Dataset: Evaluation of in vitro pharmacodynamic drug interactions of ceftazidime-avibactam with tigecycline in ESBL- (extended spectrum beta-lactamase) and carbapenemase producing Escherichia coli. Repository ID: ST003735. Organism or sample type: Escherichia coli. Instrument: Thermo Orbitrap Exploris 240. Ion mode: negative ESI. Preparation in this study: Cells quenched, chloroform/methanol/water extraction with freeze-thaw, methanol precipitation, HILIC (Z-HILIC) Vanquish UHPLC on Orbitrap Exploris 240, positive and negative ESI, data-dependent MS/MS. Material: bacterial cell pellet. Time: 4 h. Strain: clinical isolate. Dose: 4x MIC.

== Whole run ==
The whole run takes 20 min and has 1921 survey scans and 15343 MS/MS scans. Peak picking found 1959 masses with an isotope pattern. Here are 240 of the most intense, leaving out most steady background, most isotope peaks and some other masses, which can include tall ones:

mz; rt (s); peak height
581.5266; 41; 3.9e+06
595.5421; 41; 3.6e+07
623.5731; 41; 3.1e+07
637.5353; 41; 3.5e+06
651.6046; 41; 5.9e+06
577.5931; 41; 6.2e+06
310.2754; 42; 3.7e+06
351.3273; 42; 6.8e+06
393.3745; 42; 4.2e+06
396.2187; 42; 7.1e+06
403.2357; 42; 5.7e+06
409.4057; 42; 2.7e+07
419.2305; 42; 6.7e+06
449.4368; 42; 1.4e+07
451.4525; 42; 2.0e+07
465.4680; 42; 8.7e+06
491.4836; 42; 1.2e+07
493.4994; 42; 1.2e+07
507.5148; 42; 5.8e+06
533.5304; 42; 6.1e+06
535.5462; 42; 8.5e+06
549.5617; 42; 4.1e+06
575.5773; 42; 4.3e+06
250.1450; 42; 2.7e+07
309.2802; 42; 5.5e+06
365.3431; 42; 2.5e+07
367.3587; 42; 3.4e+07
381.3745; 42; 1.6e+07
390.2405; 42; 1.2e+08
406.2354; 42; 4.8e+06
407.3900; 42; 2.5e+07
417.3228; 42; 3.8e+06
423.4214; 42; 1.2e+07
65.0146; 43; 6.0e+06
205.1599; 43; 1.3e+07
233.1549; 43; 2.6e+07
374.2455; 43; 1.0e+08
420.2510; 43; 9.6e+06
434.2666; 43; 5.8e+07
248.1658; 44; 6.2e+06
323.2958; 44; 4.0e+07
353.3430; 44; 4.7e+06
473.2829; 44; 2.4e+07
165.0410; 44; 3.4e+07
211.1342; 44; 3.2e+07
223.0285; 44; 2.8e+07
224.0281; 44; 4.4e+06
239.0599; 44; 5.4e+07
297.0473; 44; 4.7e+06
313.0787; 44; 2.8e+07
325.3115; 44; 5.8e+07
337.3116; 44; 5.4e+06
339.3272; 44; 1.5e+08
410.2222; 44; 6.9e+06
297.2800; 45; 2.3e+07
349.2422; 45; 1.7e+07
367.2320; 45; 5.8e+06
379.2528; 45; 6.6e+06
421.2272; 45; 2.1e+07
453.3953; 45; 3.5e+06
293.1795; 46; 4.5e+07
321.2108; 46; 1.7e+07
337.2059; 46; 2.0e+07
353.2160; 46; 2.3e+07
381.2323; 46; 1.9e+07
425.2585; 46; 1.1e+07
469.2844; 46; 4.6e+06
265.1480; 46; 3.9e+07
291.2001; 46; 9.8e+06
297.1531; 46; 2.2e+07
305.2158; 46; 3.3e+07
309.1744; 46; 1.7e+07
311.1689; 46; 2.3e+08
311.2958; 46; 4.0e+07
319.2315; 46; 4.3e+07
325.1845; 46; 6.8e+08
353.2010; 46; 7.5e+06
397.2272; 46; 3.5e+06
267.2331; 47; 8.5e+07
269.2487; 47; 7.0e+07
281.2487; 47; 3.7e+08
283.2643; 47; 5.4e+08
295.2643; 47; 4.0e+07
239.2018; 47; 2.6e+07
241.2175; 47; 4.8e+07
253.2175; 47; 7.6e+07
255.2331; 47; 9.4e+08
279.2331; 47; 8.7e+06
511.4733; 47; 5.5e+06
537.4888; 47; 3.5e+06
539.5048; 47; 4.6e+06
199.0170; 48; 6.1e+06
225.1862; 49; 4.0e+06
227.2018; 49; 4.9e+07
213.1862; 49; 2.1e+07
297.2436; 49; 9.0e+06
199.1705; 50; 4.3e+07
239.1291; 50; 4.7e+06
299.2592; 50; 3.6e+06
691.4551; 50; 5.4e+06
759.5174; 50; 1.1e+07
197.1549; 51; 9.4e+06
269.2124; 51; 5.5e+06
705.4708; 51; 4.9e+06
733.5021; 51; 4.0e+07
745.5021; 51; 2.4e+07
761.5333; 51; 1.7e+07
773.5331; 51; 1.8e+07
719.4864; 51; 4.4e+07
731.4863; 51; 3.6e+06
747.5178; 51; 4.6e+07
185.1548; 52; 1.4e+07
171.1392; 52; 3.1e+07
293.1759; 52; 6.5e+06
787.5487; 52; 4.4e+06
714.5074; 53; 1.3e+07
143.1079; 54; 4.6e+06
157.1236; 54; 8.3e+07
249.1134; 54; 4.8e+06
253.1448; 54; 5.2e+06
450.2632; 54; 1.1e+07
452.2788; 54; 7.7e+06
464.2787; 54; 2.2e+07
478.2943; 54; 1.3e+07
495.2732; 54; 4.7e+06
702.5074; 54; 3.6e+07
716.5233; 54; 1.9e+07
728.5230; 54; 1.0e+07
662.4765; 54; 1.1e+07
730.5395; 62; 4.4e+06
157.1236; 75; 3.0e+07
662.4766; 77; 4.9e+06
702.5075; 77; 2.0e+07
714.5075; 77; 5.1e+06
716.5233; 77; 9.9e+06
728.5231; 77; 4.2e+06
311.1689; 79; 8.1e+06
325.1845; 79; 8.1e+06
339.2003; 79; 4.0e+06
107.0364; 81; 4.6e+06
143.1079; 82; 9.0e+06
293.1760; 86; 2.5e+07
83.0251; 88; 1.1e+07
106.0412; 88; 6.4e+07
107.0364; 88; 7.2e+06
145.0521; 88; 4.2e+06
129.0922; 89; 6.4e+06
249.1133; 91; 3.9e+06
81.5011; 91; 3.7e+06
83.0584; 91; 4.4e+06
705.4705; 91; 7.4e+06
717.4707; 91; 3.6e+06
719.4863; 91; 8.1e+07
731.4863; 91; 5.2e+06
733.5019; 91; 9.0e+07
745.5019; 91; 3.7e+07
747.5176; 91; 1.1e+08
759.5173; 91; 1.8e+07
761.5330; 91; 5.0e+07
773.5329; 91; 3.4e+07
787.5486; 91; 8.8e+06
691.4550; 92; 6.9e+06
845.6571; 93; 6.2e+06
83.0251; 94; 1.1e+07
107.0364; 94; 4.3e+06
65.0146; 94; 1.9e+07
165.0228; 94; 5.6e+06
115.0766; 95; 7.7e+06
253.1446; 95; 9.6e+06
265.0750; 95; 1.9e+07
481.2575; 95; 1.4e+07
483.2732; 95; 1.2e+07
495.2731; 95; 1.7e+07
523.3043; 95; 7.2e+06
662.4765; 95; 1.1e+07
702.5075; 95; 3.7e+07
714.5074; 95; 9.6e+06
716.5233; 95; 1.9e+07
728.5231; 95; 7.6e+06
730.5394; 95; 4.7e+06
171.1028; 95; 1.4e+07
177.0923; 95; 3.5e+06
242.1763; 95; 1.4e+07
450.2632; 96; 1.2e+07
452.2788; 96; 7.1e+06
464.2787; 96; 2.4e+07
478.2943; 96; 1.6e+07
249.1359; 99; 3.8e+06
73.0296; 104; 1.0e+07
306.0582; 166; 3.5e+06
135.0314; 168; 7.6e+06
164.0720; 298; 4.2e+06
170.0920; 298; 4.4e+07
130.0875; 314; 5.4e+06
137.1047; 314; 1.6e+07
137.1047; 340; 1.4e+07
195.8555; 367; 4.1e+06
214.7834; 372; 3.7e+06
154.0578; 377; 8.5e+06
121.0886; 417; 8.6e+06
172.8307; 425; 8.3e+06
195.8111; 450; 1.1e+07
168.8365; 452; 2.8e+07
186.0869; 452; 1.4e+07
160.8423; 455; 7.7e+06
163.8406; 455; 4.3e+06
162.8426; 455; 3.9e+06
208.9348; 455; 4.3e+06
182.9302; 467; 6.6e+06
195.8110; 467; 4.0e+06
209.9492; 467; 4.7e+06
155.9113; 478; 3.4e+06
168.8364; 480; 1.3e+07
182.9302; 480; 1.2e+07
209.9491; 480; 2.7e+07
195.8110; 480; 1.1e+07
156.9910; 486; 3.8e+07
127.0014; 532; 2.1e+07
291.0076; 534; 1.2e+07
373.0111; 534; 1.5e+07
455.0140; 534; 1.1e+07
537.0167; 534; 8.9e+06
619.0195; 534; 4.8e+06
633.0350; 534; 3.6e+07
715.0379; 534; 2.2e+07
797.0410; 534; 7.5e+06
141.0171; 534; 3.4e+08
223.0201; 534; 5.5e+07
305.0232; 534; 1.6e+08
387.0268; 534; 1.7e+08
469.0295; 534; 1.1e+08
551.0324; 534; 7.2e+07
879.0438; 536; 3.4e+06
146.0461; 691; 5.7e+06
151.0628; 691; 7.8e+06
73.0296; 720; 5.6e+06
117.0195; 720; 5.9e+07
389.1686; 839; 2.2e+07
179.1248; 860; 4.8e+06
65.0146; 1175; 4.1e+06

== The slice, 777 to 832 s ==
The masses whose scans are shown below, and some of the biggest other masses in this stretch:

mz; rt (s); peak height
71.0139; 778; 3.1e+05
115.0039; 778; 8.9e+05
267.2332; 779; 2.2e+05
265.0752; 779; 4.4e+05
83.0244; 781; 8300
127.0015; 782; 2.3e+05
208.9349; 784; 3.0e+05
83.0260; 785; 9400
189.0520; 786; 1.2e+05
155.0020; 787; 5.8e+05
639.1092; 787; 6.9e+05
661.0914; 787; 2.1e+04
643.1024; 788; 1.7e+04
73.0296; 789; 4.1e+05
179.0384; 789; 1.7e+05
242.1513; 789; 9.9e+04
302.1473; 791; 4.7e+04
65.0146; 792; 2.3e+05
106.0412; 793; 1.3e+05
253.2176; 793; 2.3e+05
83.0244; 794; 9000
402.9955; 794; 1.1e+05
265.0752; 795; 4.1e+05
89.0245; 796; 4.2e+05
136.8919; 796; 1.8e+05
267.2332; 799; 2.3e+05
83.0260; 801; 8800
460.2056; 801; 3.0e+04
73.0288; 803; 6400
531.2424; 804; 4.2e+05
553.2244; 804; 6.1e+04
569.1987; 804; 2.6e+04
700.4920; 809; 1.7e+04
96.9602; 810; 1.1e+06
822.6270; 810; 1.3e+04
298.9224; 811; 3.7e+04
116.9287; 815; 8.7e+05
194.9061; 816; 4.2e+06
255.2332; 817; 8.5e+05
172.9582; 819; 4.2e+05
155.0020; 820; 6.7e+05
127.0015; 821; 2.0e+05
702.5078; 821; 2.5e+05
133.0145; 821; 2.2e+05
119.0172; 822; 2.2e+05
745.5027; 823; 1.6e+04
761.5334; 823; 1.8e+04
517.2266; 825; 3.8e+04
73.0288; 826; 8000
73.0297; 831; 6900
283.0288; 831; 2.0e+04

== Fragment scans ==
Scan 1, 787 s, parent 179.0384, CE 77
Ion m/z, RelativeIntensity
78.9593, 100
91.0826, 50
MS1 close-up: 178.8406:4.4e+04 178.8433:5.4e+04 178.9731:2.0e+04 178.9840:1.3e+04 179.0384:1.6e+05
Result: Reads as inorganic or metal-containing ion. This scan alone may not settle the call. Estimated probability 0.78.

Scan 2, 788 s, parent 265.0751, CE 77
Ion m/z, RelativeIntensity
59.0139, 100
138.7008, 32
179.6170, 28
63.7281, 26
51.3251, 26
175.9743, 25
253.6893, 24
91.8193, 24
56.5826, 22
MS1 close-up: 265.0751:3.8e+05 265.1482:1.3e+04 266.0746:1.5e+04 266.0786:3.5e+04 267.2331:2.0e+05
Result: Tentative composition C10H17O6S-. This scan alone may not settle the call. Some main peaks are unassigned, so the spectrum may be mixed.

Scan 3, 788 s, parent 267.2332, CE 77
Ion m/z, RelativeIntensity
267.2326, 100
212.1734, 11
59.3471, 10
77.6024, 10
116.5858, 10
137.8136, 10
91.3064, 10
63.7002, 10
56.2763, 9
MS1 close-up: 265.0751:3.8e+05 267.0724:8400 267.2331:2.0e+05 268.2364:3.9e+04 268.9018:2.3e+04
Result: Tentative composition C17H31O2-. This scan alone may not settle the call.

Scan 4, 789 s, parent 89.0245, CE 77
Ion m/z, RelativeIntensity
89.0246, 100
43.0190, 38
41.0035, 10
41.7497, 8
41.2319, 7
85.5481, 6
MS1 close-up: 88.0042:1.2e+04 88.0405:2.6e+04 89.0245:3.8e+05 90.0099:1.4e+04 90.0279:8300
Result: Composition C3H5O3-; not identified further. Estimated probability 1.00.
Peaks: 89.0246 C3H5O3- precursor; 43.0190 C2H3O- (loss of CH2O2); 41.0035 C2HO- (loss of CH4O2)

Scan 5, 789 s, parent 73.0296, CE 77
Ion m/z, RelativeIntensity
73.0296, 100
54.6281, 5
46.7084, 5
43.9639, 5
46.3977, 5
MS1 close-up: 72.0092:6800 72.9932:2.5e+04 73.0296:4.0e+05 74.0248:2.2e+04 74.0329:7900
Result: Composition C3H5O2-; not identified further. This scan alone may not settle the call.

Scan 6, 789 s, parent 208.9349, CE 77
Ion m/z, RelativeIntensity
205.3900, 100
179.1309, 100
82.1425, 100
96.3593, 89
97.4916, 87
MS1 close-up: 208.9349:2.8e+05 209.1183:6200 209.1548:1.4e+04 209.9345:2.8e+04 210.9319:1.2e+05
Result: Tentative composition C2H6ClO5S2-. This ion alone may not settle the call. Some main peaks are unassigned, so the spectrum may be mixed.

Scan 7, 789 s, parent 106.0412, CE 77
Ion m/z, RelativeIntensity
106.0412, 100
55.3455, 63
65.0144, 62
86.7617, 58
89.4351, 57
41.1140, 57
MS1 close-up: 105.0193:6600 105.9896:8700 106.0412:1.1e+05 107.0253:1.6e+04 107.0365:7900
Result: Composition C5H4N3-; not identified further. This scan alone may not settle the call. Some main peaks are unassigned, so the spectrum may be mixed.

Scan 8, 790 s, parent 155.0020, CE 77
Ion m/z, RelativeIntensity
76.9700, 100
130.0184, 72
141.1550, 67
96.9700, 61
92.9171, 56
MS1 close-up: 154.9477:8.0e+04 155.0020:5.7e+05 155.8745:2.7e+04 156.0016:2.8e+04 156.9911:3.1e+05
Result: Tentative composition C3H7O5S-.

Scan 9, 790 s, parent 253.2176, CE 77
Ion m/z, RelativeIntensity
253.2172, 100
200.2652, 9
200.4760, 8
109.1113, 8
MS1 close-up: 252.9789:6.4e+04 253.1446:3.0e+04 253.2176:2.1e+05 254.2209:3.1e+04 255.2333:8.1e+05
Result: Composition C16H29O2-; not identified further. This scan alone may not settle the call.

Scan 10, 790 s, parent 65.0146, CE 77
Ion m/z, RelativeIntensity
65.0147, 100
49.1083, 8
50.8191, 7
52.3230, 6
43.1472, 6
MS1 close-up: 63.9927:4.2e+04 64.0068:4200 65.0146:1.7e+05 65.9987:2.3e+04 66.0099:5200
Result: Tentative composition C3HN2-. This scan alone may not settle the call.

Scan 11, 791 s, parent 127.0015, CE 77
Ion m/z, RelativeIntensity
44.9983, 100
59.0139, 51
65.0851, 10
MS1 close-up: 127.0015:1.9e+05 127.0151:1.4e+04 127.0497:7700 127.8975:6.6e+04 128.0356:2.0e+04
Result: Reads as salt cluster ion (C3H4O4Na-). Estimated probability 0.97.

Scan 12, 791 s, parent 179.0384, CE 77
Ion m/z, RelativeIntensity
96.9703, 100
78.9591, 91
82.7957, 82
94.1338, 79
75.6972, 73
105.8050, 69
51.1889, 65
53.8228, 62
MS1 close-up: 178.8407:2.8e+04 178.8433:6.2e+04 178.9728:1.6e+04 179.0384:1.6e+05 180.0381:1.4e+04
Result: Tentative composition C6H11O4S-. This scan alone may not settle the call. Some main peaks are unassigned, so the spectrum may be mixed.

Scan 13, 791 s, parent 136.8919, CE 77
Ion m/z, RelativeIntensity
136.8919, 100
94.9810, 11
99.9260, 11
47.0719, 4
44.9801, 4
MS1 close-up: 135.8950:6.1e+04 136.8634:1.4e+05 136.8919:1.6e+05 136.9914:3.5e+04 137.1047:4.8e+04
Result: Reads as inorganic or metal-containing ion. Estimated probability 0.65. The spectrum may be mixed.

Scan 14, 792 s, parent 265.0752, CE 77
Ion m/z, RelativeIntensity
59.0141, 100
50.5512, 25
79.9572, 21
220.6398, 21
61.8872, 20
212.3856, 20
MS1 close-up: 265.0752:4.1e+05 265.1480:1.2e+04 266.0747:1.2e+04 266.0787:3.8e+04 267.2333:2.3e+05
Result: C10H17O6S-; most likely C10H18O6S as [M-H]-. No structure assigned. Estimated probability 0.72.
Peaks: 59.0141 C2H3O2-

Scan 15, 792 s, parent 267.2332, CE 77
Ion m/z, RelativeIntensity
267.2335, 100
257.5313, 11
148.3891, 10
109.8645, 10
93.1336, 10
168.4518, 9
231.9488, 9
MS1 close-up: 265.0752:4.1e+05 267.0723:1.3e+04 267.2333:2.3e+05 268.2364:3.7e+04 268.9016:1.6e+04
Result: Tentative composition C17H31O2-. This scan alone may not settle the call.

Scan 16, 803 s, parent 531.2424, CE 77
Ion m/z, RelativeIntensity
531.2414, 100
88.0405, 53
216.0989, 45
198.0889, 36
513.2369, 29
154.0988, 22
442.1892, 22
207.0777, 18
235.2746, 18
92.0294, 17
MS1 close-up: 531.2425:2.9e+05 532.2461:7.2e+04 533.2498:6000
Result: C21H35N6O10-; most likely C21H36N6O10 as [M-H]-. No structure assigned. Estimated probability 0.92.
Structure candidates for C21H36N6O10 [M-H]-, most likely first: CC(N)C(=O)NC(CCC(=O)NC(CCCC(N)C(=O)O)C(=O)NC(C)C(=O)NC(C)C(=O)O)C(=O)O 18%; other 82%
Peaks: 531.2414 C21H35N6O10- precursor; 216.0989 C8H14N3O4-; 207.0777 C10H11N2O3-; 198.0889 C8H12N3O3-; 154.0988 C7H12N3O-; 88.0405 C3H6NO2-

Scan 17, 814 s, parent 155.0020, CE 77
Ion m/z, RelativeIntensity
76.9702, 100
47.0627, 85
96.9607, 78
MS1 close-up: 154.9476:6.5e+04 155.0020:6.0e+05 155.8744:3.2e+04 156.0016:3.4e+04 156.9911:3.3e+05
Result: Composition C3H7O5S-; not identified further. Estimated probability 0.96.
Structure candidates for C3H8O5S [M-H]-, most likely first: 2-hydroxypropan-2-yl hydrogen sulfate, CC(C)(O)OS(=O)(=O)O 6%; 2-hydroxypropyl hydrogen sulfate, CC(O)COS(=O)(=O)O (in silico) 4%; other 90%
Peaks: 96.9607 HO4S- (loss of C3H6O); 76.9702 CHO2S- (loss of C2H6O3)

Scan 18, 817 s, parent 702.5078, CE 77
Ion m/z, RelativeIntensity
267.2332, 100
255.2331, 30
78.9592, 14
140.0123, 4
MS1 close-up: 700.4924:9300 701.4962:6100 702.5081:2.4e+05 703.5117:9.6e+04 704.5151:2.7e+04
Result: The fragments point to phosphatidylethanolamine: PE 16:0_17:1, C38H74NO8P, [M-H]-.
Peaks: 267.2332 C17H31O2-; 255.2331 C16H31O2-; 140.0123 C2H7NO4P-; 78.9592 O3P-

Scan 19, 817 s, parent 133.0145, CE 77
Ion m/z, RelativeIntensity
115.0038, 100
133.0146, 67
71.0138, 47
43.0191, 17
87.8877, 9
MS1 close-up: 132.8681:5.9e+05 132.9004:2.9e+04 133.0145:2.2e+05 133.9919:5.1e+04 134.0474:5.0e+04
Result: Composition C4H5O5-; not identified further. Estimated probability 1.00.
Peaks: 133.0146 C4H5O5- precursor; 115.0038 C4H3O4- (loss of H2O); 71.0138 C3H3O2- (loss of CH2O3); 43.0191 C2H3O- (loss of C2H2O4)

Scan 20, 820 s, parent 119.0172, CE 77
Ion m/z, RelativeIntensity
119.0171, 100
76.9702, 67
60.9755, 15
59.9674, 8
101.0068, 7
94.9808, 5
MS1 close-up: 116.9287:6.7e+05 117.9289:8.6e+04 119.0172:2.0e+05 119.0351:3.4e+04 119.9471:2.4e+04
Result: Tentative composition C4H7O2S-. Estimated probability 0.51. Class: Sulfonyls.
Peaks: 119.0171 C4H7O2S- precursor; 101.0068 C4H5OS- (loss of H2O); 76.9702 CHO2S- (loss of C3H6); 60.9755 CHOS- (loss of C3H6O)

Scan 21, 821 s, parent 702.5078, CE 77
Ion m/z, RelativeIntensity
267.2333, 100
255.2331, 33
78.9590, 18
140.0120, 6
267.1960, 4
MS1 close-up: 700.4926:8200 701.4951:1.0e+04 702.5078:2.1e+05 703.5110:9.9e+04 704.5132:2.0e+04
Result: [M-H]- of PE 16:0_17:1, C38H74NO8P (rule-based lipid annotation). Chain lengths come from the fragments; sn-positions and double-bond positions are open.
Peaks: 267.2333 C17H31O2-; 255.2331 C16H31O2-; 140.0120 C2H7NO4P-; 78.9590 O3P-

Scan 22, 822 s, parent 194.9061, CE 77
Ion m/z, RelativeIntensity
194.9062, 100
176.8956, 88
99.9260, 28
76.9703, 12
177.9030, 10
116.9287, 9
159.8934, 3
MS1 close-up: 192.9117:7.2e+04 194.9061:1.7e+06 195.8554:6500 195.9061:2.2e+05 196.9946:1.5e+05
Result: Reads as inorganic or metal-containing ion. Estimated probability 0.80.

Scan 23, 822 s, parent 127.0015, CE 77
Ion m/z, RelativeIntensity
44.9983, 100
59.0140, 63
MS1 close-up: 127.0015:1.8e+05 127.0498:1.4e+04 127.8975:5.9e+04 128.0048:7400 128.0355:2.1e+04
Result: Reads as salt cluster ion (C3H4O4Na-). Estimated probability 0.97.

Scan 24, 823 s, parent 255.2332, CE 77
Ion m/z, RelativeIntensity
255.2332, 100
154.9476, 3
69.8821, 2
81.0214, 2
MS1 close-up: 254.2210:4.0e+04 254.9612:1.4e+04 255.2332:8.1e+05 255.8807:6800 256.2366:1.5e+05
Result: Tentative composition C16H31O2-. May be an in-source fragment.

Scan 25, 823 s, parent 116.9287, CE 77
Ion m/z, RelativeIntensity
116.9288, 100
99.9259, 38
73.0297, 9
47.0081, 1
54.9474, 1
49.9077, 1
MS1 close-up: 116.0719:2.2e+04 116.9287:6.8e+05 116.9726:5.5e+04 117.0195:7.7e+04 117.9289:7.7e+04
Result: Reads as inorganic or metal-containing ion. Estimated probability 0.65.

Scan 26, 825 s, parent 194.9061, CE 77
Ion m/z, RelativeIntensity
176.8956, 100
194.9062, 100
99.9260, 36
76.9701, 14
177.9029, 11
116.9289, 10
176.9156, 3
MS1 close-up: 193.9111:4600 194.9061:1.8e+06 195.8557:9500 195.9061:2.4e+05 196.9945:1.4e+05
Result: Reads as inorganic or metal-containing ion. Estimated probability 0.80.

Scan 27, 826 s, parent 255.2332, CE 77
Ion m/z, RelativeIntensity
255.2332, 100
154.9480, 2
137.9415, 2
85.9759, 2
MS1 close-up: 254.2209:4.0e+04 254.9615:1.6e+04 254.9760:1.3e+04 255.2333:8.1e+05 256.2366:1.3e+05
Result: Composition C16H31O2-; not identified further. May be an in-source fragment.

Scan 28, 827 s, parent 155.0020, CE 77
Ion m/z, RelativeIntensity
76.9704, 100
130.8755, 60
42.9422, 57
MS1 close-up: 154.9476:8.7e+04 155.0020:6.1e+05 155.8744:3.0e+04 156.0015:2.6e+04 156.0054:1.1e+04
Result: Tentative composition C3H7O5S-.

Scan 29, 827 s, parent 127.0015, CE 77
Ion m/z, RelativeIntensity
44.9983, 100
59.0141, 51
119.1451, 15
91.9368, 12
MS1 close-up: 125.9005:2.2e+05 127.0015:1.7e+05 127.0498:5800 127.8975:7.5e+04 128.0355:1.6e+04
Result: Reads as salt cluster ion (C3H4O4Na-). Estimated probability 0.97.

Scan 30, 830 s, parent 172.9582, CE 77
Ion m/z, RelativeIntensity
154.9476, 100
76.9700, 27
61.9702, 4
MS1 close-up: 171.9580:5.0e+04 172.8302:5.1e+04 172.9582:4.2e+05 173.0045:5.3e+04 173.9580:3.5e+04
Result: Composition C2H5O5S2-; not identified further. This scan alone may not settle the call. Estimated probability 0.92.
Peaks: 154.9476 C2H3O4S2- (loss of H2O); 76.9700 CHO2S- (loss of CH4O3S)

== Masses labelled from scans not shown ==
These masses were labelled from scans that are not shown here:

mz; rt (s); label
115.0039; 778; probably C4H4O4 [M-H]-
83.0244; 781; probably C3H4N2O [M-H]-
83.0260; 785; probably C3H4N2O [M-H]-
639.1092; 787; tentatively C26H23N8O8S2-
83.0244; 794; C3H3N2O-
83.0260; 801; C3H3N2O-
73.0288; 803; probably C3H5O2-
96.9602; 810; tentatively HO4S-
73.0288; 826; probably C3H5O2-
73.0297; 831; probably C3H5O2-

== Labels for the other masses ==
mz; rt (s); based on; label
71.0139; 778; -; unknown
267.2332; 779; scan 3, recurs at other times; tentatively C17H31O2- (perhaps background, or a peak's tail)
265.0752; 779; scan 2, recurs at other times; tentatively C10H17O6S- (the spectrum may be mixed) (perhaps background, or a peak's tail)
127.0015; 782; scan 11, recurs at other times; probably a salt cluster ion (perhaps background, or a peak's tail)
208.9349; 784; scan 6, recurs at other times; tentatively C2H6ClO5S2- (the spectrum may be mixed) (perhaps background, or a peak's tail)
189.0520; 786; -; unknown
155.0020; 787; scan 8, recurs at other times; tentatively C3H7O5S- (perhaps background, or a peak's tail)
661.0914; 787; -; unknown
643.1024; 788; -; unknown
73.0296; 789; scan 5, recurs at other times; probably C3H5O2- (perhaps background, or a peak's tail)
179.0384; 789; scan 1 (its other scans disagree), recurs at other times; probably an inorganic or metal-containing ion (perhaps background, or a peak's tail)
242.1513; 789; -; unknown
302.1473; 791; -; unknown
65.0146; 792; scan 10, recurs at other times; tentatively C3HN2- (perhaps background, or a peak's tail)
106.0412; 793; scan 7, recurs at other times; probably C5H4N3- (the spectrum may be mixed) (perhaps background, or a peak's tail)
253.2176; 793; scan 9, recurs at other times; probably C16H29O2- (perhaps background, or a peak's tail)
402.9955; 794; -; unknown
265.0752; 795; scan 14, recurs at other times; probably C10H18O6S [M-H]- (perhaps background, or a peak's tail)
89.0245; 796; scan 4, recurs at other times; C3H5O3- (perhaps background, or a peak's tail)
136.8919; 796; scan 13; probably an inorganic or metal-containing ion
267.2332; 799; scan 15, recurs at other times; tentatively C17H31O2- (perhaps background, or a peak's tail)
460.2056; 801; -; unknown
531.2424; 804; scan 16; probably C21H36N6O10 [M-H]-
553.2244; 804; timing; probably [M+Na-2H]- of the molecule that gives 531.2424 (C21H36N6O10)
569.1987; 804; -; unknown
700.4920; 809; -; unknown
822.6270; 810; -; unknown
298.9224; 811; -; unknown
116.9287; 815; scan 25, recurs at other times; probably an inorganic or metal-containing ion (perhaps background, or a peak's tail)
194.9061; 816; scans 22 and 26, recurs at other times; probably an inorganic or metal-containing ion (perhaps background, or a peak's tail)
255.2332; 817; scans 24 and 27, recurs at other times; tentatively C16H31O2- (perhaps background, or a peak's tail)
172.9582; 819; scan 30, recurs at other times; probably C2H5O5S2- (perhaps background, or a peak's tail)
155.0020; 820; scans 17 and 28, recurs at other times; C3H7O5S- (perhaps background, or a peak's tail)
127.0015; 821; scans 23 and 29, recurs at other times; probably a salt cluster ion (perhaps background, or a peak's tail)
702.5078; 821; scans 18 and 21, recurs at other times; PE 16:0_17:1, C38H74NO8P [M-H]- (perhaps background, or a peak's tail)
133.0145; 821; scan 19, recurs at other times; C4H5O5- (perhaps background, or a peak's tail)
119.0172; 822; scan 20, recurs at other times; tentatively C4H7O2S- (perhaps background, or a peak's tail)
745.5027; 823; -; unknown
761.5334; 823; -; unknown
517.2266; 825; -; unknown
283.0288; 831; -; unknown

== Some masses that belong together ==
- At 804 s, 2 masses probably come from one molecule, C21H36N6O10: 531.2424 [M-H]- and 553.2244 [M+Na-2H]-.